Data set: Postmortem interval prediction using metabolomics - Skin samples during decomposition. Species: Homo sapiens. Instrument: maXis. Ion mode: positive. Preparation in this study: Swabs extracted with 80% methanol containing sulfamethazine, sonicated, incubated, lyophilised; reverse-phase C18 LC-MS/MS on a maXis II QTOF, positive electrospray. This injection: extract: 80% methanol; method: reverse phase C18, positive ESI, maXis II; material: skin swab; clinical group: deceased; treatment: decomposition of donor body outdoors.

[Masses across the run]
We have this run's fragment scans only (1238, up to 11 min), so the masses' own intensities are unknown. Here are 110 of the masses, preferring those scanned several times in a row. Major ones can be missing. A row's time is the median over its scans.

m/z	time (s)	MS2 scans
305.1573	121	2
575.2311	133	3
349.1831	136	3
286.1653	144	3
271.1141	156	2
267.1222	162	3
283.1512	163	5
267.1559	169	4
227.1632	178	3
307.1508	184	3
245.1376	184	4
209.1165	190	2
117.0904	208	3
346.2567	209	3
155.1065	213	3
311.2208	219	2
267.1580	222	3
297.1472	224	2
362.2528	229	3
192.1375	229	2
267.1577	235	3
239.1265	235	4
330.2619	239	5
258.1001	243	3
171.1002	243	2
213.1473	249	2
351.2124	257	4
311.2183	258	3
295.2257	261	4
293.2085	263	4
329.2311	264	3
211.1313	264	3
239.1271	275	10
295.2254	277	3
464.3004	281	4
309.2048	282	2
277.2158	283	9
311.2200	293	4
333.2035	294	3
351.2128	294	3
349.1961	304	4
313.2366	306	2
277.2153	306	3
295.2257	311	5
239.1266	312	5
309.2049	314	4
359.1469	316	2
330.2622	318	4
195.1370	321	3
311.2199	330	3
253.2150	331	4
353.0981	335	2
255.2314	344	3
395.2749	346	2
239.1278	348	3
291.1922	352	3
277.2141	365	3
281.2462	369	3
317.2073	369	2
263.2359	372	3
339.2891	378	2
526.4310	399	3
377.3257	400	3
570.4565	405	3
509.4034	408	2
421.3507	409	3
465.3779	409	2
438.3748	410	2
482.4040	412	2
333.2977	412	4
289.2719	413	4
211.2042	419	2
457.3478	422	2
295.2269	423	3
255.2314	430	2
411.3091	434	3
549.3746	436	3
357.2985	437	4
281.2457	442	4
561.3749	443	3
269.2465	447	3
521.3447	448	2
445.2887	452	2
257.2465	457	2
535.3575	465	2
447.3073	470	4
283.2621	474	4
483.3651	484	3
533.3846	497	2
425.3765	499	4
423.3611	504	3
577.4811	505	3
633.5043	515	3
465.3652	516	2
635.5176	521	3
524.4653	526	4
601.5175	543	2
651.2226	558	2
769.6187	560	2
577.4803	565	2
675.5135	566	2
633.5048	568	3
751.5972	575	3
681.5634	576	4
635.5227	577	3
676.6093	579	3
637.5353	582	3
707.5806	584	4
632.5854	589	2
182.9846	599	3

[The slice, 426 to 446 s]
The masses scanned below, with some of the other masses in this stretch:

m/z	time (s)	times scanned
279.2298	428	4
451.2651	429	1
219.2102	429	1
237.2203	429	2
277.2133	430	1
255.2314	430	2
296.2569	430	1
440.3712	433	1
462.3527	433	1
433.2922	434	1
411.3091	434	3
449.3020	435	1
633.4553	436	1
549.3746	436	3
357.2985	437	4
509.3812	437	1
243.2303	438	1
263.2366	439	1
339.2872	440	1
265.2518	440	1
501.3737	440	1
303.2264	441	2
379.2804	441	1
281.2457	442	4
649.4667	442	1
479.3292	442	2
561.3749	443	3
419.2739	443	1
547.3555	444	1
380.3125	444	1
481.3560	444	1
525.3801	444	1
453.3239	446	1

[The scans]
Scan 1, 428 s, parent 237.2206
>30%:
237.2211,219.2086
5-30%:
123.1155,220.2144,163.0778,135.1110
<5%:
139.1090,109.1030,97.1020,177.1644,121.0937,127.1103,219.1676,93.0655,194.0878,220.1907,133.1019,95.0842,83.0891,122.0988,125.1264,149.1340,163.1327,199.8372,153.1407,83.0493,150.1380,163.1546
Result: Ion C16H29O+, likely [M+H]+ of C16H28O; structure open.
Chance of each structure for C16H28O [M+H]+:
- Isobornyl cyclohexanol, CC1C2CC(CC2C2CCCC(O)C2)C1(C)C, p=27%
- 3-methyl-16-oxabicyclo[10.3.1]hexadec-1(15)-ene, CC1CCCCCCCCC2CCC=C(C1)O2, p=4%
- something else, p=69%

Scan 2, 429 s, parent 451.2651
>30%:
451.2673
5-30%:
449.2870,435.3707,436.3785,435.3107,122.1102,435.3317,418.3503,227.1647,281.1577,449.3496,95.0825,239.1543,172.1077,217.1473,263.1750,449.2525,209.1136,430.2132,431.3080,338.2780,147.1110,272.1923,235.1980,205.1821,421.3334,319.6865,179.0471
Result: Best ion formula, uncertain: C23H40NaO7+. This ion alone may not settle the call.

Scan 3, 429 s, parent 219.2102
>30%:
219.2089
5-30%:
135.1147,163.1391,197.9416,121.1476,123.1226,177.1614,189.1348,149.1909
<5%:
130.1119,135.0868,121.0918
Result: Best ion formula, uncertain: C16H27+. A better scan would help confirm this.

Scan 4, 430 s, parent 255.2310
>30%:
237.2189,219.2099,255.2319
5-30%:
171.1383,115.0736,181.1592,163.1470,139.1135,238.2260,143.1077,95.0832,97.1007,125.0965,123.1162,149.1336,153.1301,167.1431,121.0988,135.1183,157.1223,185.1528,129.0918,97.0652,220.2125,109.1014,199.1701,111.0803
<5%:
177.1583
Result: Neutral losses: 2 H2O to 219.2099. Ion C16H31O2+, likely [M+H]+ of C16H30O2; structure open.
Chance of each structure for C16H30O2 [M+H]+:
- 5-hexadecanolide, CCCCCCCCCCCC1CCCC(=O)O1, p=21%
- 5-Dodecyldihydro-2(3H)-furanone, CCCCCCCCCCCCC1CCC(=O)O1, p=7%
- something else, p=72%

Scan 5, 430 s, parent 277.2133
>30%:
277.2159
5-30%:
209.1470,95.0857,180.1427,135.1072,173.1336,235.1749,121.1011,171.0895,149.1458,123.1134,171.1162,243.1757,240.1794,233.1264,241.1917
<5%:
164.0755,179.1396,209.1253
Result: Comes out with scan 4, and together they fit one molecule, C16H30O2, as [M+H]+ there and [M+Na]+ here. From this scan alone: Neutral losses: 2 H2O to 241.1917. Best ion formula, uncertain: C18H29O2+. A better scan would help confirm this.

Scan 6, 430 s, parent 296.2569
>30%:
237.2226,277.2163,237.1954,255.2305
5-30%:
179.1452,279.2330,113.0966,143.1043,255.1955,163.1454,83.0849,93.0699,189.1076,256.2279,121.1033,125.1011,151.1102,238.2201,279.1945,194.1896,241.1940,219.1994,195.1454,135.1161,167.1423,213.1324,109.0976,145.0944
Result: Neutral losses: NH3 to 279.2330. Best ion formula, uncertain: C18H34NO2+.

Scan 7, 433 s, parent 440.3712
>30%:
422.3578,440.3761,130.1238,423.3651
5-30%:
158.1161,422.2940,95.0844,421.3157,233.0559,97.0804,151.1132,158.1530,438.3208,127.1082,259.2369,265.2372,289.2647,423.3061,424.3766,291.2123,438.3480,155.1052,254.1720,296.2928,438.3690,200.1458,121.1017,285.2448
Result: Best ion formula, uncertain: C26H50NO4+. A better scan would help confirm this.

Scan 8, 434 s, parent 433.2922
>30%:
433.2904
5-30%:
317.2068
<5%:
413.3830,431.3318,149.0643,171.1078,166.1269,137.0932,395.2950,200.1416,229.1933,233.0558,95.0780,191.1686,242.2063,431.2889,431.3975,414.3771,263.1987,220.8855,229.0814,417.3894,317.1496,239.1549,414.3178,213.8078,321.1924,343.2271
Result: Best ion formula, uncertain: C24H42NaO5+. This ion alone may not settle the call.

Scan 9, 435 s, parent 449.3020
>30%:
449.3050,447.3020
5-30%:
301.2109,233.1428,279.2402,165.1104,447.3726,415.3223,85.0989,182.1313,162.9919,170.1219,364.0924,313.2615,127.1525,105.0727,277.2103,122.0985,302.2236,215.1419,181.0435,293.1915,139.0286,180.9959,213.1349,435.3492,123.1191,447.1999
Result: Best ion formula, uncertain: C28H42NaO3+. This ion alone may not settle the call.

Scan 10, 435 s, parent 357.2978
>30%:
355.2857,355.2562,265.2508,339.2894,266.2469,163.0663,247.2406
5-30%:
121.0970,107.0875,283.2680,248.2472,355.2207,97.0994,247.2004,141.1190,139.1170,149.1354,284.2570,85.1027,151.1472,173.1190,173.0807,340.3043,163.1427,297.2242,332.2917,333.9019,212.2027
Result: Neutral losses: H2O to 339.2894. Best ion formula, uncertain: C21H41O4+.

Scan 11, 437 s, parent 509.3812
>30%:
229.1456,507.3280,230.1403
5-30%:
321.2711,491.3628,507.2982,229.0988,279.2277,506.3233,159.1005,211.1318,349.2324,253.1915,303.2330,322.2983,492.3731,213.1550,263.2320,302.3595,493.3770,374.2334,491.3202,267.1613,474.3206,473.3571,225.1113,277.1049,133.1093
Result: Composition C30H53O6+; not identified further. A better scan would help confirm this. Some main peaks are unassigned, so the spectrum may be mixed.

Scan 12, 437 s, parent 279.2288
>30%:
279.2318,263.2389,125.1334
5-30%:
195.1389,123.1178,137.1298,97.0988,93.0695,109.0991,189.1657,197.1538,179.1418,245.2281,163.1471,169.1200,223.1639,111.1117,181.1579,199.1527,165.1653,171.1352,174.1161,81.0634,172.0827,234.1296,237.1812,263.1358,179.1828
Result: Neutral losses: C3H6 to 237.1812. Composition C18H31O2+; not identified further. A better scan would help confirm this.

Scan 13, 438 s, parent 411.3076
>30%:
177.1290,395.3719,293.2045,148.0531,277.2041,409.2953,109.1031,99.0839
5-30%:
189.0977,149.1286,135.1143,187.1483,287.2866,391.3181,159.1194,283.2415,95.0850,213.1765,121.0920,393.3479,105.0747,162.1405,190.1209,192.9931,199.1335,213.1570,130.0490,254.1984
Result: Best ion formula, uncertain: C24H43O5+. A better scan would help confirm this.

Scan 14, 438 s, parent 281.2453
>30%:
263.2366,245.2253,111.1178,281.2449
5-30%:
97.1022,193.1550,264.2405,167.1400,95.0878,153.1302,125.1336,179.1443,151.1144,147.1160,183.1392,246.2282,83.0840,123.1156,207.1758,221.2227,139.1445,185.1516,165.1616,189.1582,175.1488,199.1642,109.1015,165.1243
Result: Neutral losses: H2O to 263.2366, 2 H2O to 245.2253. Ion C18H33O2+, likely [M+H]+ of C18H32O2; structure open. Likely class: Fatty Acyls.

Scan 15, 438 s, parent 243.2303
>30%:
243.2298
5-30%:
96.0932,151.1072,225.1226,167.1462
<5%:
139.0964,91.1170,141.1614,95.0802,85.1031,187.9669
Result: Best ion formula, uncertain: C15H31O2+. A better scan would help confirm this.

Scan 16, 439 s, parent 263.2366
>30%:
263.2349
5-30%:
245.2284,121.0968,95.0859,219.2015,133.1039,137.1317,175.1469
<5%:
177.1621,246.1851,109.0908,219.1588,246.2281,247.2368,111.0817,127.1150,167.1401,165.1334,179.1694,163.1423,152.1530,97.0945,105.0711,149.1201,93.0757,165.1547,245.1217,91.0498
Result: Neutral losses: H2O to 245.2284. Peaks explained: 245.2284 C18H29+, 177.1621 C13H21+, 175.1469 C13H19+, 137.1317 C10H17+, 111.0817 C7H11O+, 95.0859 C7H11+. Composition C18H31O+; not identified further.

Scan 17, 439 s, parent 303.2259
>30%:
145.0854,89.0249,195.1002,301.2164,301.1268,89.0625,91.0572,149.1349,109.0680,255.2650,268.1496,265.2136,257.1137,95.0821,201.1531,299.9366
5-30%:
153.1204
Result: Elutes with scan 14, and together they fit one molecule, C18H32O2, as [M+H]+ there and [M+Na]+ here. That would make the ion C18H32NaO2+.

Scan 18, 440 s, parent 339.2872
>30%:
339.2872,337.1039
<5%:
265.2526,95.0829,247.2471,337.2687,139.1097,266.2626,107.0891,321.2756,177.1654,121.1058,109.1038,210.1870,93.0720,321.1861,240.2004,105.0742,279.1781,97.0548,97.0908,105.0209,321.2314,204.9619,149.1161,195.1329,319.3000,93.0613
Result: Best ion formula, uncertain: C21H39O3+. A better scan would help confirm this.

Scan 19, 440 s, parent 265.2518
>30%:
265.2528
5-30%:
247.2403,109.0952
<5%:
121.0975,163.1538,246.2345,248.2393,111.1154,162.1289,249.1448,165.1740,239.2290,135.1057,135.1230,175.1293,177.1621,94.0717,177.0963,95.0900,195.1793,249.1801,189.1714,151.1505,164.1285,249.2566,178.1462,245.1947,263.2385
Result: Neutral losses: H2O to 247.2403. Best ion formula, uncertain: C18H33O+. Possibly formed in the source.

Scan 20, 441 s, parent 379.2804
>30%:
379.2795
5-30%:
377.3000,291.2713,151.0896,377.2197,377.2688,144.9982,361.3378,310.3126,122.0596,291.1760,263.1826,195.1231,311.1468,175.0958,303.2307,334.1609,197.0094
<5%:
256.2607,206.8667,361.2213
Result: Best ion formula, uncertain: C21H40NaO4+. This ion alone may not settle the call.

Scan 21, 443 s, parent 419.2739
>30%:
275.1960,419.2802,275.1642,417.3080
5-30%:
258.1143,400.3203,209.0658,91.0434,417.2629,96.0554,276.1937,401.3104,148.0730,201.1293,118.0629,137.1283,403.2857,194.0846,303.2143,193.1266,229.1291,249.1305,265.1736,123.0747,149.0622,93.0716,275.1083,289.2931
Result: Low-mass fragments fit 93.0716 C7H9+. No formula scored well. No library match.

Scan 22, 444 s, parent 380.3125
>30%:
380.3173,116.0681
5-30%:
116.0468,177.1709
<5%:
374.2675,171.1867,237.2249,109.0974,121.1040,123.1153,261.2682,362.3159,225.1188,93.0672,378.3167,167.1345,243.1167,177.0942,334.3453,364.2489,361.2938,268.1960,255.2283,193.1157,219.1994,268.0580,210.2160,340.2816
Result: Composition C23H42NO3+; not identified further. A better scan would help confirm this.

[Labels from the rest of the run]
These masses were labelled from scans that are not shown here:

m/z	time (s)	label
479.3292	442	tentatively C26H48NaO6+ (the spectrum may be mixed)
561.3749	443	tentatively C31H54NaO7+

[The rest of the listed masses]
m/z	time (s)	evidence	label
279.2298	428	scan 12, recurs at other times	probably C18H31O2+ (perhaps background, or a peak's tail)
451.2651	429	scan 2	tentatively C23H40NaO7+
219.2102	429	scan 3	tentatively C16H27+
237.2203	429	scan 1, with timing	probably [M+H-H2O]+ of the molecule that gives 255.2314 (C16H30O2)
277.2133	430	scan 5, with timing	tentatively C18H29O2+, though it may just be [M+Na]+ of the molecule that gives 255.2314 (C16H30O2)
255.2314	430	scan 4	probably C16H30O2 [M+H]+
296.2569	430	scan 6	tentatively C18H34NO2+
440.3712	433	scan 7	tentatively C26H50NO4+
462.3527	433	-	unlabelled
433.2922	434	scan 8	tentatively C24H42NaO5+
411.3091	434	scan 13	tentatively C24H43O5+
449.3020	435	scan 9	tentatively C28H42NaO3+
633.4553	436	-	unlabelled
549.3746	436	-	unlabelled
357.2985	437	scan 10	tentatively C21H41O4+
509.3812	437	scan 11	probably C30H53O6+ (the spectrum may be mixed)
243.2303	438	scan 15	tentatively C15H31O2+
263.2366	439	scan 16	probably C18H31O+
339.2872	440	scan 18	tentatively C21H39O3+
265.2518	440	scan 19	tentatively C18H33O+
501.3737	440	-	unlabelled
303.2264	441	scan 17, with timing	probably [M+Na]+ of the molecule that gives 281.2457 (C18H32O2)
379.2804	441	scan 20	tentatively C21H40NaO4+
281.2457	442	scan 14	probably C18H32O2 [M+H]+
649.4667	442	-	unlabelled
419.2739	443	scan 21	unlabelled
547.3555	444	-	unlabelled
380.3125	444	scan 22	probably C23H42NO3+
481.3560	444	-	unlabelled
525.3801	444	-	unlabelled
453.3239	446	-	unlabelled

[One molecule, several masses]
- At 430 s, 2 masses probably come from one molecule, C16H30O2: 255.2314 [M+H]+ and 237.2203 [M+H-H2O]+.
- At 442 s, 2 masses probably come from one molecule, C18H32O2: 281.2457 [M+H]+ and 303.2264 [M+Na]+.